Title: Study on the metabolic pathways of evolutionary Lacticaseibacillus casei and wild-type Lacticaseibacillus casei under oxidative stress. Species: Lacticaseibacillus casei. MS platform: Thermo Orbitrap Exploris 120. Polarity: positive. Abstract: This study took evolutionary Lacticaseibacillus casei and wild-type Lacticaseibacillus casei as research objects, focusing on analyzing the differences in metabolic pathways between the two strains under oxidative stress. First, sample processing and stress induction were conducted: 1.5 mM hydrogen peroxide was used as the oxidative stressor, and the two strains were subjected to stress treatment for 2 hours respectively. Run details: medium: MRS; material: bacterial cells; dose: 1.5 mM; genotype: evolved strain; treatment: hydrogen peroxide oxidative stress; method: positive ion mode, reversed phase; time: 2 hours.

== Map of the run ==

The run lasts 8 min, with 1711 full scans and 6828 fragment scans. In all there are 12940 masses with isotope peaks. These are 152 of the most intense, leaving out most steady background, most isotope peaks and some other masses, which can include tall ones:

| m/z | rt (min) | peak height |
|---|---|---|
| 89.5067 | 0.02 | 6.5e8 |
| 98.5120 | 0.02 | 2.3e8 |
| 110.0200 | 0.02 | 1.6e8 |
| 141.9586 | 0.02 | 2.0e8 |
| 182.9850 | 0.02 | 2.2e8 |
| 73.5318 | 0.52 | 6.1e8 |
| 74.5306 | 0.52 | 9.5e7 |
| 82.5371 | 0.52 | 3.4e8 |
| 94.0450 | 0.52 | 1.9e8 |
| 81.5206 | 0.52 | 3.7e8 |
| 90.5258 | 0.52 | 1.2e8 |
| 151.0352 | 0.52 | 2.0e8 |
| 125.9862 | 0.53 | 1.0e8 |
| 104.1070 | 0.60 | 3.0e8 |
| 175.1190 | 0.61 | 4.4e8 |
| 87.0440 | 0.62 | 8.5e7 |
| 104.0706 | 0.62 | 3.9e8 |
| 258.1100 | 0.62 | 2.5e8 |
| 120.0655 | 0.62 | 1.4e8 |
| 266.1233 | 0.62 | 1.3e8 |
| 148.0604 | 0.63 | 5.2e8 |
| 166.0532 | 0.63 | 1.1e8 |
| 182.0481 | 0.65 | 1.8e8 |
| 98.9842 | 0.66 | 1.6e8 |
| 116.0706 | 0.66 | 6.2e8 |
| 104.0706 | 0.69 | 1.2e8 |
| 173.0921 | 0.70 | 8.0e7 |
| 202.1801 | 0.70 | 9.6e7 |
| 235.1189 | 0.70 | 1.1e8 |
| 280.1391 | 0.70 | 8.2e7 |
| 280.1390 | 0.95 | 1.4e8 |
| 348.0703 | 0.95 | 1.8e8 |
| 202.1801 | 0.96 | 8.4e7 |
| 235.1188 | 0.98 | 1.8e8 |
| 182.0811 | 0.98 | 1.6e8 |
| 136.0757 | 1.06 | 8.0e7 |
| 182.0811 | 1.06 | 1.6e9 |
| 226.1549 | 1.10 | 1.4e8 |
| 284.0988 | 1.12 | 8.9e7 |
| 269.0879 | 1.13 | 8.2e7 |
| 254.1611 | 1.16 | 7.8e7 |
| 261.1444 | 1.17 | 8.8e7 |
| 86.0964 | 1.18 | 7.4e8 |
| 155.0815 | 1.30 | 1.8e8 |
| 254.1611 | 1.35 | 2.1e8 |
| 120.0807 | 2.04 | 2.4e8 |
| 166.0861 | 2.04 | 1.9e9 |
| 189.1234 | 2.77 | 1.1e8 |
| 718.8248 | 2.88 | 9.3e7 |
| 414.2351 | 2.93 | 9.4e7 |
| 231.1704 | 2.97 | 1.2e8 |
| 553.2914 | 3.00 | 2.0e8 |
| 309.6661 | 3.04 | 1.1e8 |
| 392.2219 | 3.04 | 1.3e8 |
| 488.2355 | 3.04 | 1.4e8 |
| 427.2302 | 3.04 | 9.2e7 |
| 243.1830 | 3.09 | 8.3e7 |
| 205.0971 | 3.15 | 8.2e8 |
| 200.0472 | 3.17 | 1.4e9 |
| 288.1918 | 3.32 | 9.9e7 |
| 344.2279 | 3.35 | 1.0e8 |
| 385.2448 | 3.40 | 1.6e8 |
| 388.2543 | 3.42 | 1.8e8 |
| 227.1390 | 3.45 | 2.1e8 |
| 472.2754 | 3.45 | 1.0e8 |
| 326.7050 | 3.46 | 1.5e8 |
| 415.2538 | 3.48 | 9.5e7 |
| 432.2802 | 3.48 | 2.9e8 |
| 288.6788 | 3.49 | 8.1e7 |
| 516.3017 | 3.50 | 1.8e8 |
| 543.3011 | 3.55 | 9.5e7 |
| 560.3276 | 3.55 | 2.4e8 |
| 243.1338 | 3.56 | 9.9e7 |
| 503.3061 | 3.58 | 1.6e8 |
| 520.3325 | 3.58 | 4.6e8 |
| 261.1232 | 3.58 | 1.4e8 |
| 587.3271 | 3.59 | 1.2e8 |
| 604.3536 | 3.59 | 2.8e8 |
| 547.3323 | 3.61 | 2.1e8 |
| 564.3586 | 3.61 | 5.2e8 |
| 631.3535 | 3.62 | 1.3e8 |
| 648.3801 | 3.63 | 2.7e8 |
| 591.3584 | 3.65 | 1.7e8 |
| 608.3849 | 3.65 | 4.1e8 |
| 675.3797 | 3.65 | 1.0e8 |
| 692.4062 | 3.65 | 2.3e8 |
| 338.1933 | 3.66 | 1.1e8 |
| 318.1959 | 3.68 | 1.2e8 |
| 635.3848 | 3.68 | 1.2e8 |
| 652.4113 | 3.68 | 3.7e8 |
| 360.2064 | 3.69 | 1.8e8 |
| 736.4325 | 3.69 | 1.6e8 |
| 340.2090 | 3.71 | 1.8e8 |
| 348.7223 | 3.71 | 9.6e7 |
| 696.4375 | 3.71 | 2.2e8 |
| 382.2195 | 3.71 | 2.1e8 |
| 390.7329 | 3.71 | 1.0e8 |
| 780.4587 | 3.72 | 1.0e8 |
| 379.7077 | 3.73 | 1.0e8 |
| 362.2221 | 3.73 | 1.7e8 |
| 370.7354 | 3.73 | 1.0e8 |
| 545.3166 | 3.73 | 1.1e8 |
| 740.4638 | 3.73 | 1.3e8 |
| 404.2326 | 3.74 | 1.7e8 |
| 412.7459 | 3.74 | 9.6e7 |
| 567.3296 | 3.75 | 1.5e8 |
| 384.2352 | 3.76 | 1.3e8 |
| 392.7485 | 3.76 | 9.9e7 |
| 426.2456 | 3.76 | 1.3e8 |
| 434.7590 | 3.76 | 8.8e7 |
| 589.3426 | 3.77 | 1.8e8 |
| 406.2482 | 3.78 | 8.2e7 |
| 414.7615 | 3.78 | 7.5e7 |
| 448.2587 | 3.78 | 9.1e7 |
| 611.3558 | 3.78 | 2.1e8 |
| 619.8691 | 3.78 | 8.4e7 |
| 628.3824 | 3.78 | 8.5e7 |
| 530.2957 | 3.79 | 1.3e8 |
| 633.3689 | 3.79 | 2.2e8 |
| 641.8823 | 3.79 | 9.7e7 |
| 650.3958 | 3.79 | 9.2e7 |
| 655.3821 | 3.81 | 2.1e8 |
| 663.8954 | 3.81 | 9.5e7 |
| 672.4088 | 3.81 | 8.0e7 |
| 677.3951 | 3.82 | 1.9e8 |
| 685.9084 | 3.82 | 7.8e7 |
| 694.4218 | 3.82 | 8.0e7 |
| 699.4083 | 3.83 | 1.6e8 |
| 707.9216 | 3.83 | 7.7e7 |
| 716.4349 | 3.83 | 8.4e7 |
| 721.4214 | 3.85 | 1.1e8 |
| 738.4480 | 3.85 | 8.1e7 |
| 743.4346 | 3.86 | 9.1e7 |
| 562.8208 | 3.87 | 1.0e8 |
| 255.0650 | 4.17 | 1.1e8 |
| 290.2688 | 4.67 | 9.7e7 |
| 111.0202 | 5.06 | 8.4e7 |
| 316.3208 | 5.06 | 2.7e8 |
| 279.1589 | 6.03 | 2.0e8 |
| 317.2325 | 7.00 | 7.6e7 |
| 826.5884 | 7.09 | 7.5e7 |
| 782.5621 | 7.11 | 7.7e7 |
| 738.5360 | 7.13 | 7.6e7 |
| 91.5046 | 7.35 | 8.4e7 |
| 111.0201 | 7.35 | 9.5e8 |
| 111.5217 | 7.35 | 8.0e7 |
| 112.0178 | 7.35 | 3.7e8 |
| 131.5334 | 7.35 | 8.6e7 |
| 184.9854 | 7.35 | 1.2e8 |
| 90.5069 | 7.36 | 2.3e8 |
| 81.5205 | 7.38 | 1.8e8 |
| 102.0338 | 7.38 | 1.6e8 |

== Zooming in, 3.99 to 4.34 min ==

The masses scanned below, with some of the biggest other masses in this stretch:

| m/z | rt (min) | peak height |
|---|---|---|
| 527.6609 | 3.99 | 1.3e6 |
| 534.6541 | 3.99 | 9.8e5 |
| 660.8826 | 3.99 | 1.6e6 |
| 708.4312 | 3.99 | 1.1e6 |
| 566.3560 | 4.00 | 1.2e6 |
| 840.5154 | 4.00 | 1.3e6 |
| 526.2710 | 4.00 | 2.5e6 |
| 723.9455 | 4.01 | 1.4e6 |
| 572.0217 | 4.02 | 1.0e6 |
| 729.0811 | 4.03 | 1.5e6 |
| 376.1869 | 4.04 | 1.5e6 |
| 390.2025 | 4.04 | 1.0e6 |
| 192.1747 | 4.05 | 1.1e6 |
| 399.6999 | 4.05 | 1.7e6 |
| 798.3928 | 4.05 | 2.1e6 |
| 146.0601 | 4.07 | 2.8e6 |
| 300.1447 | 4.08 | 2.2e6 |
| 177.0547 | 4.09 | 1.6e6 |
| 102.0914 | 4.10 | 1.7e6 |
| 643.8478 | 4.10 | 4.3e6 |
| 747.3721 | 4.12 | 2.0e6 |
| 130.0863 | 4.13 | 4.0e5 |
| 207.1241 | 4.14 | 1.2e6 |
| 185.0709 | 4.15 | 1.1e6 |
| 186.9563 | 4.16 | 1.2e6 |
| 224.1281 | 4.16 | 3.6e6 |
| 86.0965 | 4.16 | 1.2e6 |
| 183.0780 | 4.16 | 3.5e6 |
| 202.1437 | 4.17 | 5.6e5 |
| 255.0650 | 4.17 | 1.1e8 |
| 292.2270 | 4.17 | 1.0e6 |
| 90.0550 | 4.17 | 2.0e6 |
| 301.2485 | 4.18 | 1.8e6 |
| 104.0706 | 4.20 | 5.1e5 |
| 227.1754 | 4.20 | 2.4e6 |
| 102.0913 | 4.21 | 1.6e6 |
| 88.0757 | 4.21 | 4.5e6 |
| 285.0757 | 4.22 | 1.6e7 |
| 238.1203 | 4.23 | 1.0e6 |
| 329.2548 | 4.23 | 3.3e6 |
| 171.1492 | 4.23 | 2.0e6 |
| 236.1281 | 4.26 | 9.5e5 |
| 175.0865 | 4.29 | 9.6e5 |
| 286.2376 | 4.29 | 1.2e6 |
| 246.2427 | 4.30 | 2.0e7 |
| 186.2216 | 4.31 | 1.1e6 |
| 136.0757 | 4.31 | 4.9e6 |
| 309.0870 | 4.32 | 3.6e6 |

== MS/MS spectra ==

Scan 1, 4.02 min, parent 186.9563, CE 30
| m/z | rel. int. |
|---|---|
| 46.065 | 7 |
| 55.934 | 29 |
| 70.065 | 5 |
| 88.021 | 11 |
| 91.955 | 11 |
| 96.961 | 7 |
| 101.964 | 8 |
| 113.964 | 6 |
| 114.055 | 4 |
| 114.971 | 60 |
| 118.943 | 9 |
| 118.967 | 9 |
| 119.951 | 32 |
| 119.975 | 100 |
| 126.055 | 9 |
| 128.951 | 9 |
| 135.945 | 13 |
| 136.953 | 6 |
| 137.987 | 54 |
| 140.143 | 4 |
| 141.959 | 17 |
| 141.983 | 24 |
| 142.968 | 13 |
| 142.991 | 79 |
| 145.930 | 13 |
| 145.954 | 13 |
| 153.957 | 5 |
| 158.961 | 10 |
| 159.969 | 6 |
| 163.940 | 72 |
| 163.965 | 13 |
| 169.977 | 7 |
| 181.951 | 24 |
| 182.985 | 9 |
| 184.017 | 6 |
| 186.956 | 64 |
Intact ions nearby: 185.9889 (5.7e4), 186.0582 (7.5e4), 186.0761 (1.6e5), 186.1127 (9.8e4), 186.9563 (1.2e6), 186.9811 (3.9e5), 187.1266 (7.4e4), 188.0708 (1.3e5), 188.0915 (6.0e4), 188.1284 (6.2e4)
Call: Likely inorganic or metal-containing ion.

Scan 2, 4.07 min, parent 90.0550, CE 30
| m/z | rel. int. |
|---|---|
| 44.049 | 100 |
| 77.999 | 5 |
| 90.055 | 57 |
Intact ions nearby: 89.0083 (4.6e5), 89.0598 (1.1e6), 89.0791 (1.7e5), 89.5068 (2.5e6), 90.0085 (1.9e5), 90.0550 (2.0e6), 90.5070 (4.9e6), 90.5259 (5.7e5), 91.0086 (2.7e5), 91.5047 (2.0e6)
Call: Likely formula C3H7NO2 ([M+H]+, ion C3H8NO2+). Likely class: Carboxylic acids and derivatives.
Fragment ions: 90.055 C3H8NO2+ precursor; 44.049 C2H6N+
Structure candidates for C3H7NO2 [M+H]+, most likely first: Alanine, CC(N)C(=O)O, p=29%; Sarcosine, CNCC(=O)O, p=12%; something else, p=59%

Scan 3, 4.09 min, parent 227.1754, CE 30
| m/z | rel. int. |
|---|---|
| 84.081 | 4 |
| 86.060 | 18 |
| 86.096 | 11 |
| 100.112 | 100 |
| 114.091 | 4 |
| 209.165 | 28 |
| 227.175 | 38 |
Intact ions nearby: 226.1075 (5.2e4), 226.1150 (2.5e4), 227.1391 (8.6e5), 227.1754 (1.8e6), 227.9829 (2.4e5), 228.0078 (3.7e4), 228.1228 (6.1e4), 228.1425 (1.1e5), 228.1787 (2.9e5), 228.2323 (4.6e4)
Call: The ion is C12H23N2O2+.
Fragment ions: 227.175 C12H23N2O2+ precursor; 209.165 C12H21N2O+; 114.091 C6H12NO+; 100.112 C6H14N+; 86.096 C5H12N+; 86.060 C4H8NO+

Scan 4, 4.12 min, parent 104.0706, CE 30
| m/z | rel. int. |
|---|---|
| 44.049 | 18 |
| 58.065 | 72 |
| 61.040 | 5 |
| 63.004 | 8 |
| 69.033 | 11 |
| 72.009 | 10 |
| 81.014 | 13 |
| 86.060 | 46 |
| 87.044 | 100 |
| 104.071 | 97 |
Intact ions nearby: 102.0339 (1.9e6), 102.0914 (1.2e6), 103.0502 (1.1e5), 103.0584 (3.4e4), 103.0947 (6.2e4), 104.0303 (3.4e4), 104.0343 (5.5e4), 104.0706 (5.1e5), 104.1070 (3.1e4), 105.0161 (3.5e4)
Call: Likely formula C4H9NO2 ([M+H]+, ion C4H10NO2+).
Fragment ions: 104.071 C4H10NO2+ precursor; 87.044 C4H7O2+; 86.060 C4H8NO+; 69.033 C4H5O+; 58.065 C3H8N+; 44.049 C2H6N+
Structure candidates for C4H9NO2 [M+H]+, most likely first: gamma-Aminobutyric acid, NCCCC(=O)O, p=19%; something else, p=81%

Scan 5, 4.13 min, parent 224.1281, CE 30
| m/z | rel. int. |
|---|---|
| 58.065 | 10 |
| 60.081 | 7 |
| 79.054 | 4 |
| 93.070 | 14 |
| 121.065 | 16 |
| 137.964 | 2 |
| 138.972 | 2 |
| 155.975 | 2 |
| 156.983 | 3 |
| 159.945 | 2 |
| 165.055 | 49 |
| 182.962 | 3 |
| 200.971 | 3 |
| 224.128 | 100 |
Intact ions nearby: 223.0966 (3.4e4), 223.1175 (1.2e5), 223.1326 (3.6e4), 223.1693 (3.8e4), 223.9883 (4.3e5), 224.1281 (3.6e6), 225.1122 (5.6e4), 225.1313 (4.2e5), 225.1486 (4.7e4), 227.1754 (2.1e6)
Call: The ion is C12H18NO3+.
Fragment ions: 224.128 C12H18NO3+ precursor; 165.055 C9H9O3+; 121.065 C8H9O+; 93.070 C7H9+; 79.054 C6H7+; 60.081 C3H10N+; 58.065 C3H8N+

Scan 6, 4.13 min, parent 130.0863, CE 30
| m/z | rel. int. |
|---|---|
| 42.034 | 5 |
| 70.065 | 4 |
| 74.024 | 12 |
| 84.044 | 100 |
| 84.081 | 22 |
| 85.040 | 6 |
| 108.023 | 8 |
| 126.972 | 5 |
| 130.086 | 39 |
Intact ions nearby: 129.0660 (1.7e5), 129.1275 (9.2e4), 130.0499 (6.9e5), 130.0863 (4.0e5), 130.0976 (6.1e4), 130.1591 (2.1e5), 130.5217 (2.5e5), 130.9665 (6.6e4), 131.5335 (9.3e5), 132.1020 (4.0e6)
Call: The ion is C6H12NO2+. Likely class: Carboxylic acids and derivatives. May be an in-source fragment.
Fragment ions: 130.086 C6H12NO2+ precursor; 84.081 C5H10N+; 84.044 C4H6NO+; 74.024 C2H4NO2+; 70.065 C4H8N+; 42.034 C2H4N+

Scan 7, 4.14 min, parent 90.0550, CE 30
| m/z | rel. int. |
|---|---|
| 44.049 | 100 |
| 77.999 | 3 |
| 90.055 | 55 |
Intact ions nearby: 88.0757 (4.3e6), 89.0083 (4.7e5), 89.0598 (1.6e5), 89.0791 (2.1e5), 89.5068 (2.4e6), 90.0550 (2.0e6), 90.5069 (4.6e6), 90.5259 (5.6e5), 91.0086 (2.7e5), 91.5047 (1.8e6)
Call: Likely formula C3H7NO2 ([M+H]+, ion C3H8NO2+). Likely class: Carboxylic acids and derivatives.
Fragment ions: 90.055 C3H8NO2+ precursor; 44.049 C2H6N+
Structure candidates for C3H7NO2 [M+H]+, most likely first: Alanine, CC(N)C(=O)O, p=29%; Sarcosine, CNCC(=O)O, p=12%; something else, p=59%

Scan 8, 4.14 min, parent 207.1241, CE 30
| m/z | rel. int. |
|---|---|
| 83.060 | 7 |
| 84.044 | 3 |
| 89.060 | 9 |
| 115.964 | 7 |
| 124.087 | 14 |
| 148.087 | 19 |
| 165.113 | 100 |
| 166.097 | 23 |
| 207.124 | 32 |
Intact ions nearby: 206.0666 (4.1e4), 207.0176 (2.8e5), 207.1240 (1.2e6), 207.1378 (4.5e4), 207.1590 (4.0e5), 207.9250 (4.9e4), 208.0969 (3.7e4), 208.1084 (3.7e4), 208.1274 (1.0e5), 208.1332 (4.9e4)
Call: The ion is C10H15N4O+.
Fragment ions: 207.124 C10H15N4O+ precursor; 166.097 C8H12N3O+; 165.113 C8H13N4+; 148.087 C8H10N3+; 124.087 C6H10N3+; 83.060 C4H7N2+

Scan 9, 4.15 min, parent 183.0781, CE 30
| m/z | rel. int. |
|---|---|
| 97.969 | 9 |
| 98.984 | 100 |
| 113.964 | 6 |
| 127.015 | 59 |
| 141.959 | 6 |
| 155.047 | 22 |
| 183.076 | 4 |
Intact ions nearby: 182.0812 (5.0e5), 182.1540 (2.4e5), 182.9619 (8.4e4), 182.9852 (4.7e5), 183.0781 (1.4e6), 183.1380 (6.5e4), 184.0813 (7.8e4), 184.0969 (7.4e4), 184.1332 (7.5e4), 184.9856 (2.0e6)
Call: Best structure, with high confidence: Triethyl phosphate, CCOP(=O)(OCC)OCC (C6H15O4P, [M+H]+). Likely class: Organic phosphoric acids and derivatives.
Fragment ions: 183.076 C6H16O4P+ precursor; 155.047 C4H12O4P+; 127.015 C2H8O4P+; 98.984 H4O4P+
Structure candidates for C6H15O4P [M+H]+, most likely first: Triethyl phosphate, CCOP(=O)(OCC)OCC, p=97%; something else, p=3%

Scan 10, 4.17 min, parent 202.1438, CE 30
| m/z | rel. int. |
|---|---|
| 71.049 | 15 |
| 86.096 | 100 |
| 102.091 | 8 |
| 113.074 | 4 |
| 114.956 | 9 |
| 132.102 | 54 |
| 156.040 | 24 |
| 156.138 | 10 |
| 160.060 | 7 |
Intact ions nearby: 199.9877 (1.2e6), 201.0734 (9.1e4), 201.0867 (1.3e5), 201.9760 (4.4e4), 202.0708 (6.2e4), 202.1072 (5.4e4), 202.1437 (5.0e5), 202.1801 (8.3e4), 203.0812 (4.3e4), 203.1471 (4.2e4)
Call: Likely formula C10H19NO3 ([M+H]+, ion C10H20NO3+). Likely class: Carboxylic acids and derivatives.
Fragment ions: 156.138 C9H18NO+; 132.102 C6H14NO2+; 102.091 C5H12NO+; 86.096 C5H12N+; 71.049 C4H7O+

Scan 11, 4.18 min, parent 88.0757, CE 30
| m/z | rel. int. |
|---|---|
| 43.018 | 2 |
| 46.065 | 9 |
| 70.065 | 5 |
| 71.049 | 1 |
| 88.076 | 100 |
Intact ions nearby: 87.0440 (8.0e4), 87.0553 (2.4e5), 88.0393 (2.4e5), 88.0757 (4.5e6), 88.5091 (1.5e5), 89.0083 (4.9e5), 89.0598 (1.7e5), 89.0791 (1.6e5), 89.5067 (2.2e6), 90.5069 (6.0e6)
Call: Likely formula C4H9NO ([M+H]+, ion C4H10NO+).
Fragment ions: 88.076 C4H10NO+ precursor; 71.049 C4H7O+; 70.065 C4H8N+; 46.065 C2H8N+; 43.018 C2H3O+
Structure candidates for C4H9NO [M+H]+, most likely first: Dimethylacetamide, CC(=O)N(C)C, p=21%; N-ethylacetamide, CCNC(C)=O, p=11%; something else, p=68%

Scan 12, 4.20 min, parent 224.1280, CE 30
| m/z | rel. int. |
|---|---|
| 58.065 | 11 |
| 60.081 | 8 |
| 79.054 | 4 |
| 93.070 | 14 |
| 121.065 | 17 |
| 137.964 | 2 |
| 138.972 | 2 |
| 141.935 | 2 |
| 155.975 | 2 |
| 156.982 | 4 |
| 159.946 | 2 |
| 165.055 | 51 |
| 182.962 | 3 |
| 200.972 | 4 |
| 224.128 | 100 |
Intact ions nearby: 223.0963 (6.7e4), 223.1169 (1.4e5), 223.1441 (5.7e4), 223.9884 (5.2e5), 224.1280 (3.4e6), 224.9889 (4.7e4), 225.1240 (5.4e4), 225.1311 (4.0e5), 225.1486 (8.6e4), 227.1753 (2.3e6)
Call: The ion is C12H18NO3+.
Fragment ions: 224.128 C12H18NO3+ precursor; 165.055 C9H9O3+; 121.065 C8H9O+; 93.070 C7H9+; 79.054 C6H7+; 60.081 C3H10N+; 58.065 C3H8N+

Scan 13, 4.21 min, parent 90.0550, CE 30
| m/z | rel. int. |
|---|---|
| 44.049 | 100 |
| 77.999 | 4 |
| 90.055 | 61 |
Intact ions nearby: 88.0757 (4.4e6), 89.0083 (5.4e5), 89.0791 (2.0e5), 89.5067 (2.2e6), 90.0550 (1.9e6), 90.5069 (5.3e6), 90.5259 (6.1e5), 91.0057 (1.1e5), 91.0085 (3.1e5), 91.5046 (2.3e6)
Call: The ion is C3H8NO2+. Likely class: Carboxylic acids and derivatives. May be an in-source fragment.
Fragment ions: 90.055 C3H8NO2+ precursor; 44.049 C2H6N+

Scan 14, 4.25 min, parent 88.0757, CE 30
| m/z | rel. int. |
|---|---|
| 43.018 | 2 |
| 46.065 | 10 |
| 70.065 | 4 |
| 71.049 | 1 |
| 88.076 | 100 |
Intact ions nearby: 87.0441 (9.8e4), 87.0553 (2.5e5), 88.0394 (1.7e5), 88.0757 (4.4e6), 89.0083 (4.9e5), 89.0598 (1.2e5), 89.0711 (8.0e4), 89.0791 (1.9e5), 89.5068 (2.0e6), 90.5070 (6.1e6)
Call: Likely formula C4H9NO ([M+H]+, ion C4H10NO+).
Fragment ions: 88.076 C4H10NO+ precursor; 71.049 C4H7O+; 70.065 C4H8N+; 46.065 C2H8N+; 43.018 C2H3O+
Structure candidates for C4H9NO [M+H]+, most likely first: Dimethylacetamide, CC(=O)N(C)C, p=21%; N-ethylacetamide, CCNC(C)=O, p=11%; something else, p=68%

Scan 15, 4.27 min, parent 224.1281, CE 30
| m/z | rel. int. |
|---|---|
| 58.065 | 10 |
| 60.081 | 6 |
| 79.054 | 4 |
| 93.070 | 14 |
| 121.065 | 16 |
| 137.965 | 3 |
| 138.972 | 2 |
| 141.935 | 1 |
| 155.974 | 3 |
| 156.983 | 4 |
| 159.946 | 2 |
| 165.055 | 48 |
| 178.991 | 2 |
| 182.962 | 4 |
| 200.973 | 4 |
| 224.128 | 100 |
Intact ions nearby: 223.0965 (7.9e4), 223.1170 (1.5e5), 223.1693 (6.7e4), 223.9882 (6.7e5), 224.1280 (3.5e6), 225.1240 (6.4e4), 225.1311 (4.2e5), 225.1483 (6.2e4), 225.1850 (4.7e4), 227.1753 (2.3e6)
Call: The ion is C12H18NO3+.
Fragment ions: 224.128 C12H18NO3+ precursor; 165.055 C9H9O3+; 121.065 C8H9O+; 93.070 C7H9+; 79.054 C6H7+; 60.081 C3H10N+; 58.065 C3H8N+

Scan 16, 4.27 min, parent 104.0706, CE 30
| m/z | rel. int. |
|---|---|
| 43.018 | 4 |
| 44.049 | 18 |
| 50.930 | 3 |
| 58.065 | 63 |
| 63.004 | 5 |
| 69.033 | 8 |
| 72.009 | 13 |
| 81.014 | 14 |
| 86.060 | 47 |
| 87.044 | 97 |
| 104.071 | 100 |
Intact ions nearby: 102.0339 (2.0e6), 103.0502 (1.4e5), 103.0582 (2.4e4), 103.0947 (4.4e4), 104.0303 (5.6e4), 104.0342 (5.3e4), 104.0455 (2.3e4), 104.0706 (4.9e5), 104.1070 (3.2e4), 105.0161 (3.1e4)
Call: Likely formula C4H9NO2 ([M+H]+, ion C4H10NO2+).
Fragment ions: 104.071 C4H10NO2+ precursor; 87.044 C4H7O2+; 86.060 C4H8NO+; 69.033 C4H5O+; 58.065 C3H8N+; 44.049 C2H6N+; 43.018 C2H3O+
Structure candidates for C4H9NO2 [M+H]+, most likely first: gamma-Aminobutyric acid, NCCCC(=O)O, p=19%; something else, p=81%

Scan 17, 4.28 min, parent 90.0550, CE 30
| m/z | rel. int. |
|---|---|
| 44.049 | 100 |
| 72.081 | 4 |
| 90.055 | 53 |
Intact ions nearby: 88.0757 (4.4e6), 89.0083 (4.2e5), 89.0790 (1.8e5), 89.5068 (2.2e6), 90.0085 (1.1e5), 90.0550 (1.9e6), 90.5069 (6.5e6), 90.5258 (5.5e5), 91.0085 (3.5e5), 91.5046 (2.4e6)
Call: The ion is C3H8NO2+. Likely class: Carboxylic acids and derivatives. May be an in-source fragment.
Fragment ions: 90.055 C3H8NO2+ precursor; 44.049 C2H6N+

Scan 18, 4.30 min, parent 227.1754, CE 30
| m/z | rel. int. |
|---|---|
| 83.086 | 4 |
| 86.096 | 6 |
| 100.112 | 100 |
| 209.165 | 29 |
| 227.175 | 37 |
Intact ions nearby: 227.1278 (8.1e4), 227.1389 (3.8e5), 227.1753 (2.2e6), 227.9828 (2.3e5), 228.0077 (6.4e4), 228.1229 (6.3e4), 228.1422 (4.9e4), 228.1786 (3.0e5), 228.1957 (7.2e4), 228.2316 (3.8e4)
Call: The ion is C12H23N2O2+.
Fragment ions: 227.175 C12H23N2O2+ precursor; 209.165 C12H21N2O+; 100.112 C6H14N+; 86.096 C5H12N+

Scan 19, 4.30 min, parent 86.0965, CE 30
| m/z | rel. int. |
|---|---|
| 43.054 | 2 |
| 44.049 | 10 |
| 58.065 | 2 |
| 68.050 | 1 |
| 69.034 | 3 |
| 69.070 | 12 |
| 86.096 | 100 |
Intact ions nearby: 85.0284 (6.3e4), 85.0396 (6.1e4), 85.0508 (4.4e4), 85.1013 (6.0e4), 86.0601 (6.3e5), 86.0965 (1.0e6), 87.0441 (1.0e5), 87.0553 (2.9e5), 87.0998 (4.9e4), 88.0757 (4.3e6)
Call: The ion is C5H12N+.
Fragment ions: 86.096 C5H12N+ precursor; 69.070 C5H9+; 58.065 C3H8N+; 44.049 C2H6N+; 43.054 C3H7+

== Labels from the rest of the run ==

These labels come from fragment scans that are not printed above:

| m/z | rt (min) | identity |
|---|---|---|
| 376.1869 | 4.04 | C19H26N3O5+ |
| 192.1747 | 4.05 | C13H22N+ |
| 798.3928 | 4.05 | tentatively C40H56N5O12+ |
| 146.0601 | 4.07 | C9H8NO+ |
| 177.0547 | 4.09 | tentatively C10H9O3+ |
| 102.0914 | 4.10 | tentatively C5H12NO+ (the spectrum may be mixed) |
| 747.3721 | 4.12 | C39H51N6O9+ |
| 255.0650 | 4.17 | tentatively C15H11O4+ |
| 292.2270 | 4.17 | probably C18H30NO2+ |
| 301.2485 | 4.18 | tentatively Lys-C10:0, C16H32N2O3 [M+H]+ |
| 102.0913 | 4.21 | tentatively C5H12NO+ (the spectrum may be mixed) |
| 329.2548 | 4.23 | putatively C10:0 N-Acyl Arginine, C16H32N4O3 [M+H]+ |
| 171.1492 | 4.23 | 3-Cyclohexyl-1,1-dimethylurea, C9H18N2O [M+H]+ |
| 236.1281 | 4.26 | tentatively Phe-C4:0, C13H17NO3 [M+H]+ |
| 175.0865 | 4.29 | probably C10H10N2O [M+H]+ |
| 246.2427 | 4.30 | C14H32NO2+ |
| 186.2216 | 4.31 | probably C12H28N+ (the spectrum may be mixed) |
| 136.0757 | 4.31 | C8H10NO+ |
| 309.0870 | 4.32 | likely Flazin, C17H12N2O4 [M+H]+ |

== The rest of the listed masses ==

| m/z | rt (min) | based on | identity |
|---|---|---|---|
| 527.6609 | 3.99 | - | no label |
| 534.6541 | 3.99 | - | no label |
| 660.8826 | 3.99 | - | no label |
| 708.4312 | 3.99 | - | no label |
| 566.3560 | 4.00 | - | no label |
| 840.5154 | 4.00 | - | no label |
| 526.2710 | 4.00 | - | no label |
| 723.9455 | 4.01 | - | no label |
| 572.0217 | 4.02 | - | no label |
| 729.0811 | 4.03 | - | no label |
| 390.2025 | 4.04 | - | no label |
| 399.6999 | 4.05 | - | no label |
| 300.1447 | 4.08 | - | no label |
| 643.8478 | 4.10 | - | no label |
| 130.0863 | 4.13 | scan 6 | C6H12NO2+ |
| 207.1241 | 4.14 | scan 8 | C10H15N4O+ |
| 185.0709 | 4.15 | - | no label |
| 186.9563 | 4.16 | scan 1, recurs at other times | probably an inorganic or metal-containing ion (perhaps background, or a peak's tail) |
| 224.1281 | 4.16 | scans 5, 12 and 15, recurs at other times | C12H18NO3+ (perhaps background, or a peak's tail) |
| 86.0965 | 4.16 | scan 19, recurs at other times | C5H12N+ (perhaps background, or a peak's tail) |
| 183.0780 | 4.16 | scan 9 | Triethyl phosphate, C6H15O4P [M+H]+, usually a lab contaminant |
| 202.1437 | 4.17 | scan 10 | probably C10H19NO3 [M+H]+ |
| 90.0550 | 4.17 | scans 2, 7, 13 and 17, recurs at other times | probably C3H7NO2 [M+H]+ (perhaps background, or a peak's tail) |
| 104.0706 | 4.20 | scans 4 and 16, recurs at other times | probably C4H9NO2 [M+H]+ (perhaps background, or a peak's tail) |
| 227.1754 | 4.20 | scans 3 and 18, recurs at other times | C12H23N2O2+ (perhaps background, or a peak's tail) |
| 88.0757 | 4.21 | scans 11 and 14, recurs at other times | probably C4H9NO [M+H]+ (perhaps background, or a peak's tail) |
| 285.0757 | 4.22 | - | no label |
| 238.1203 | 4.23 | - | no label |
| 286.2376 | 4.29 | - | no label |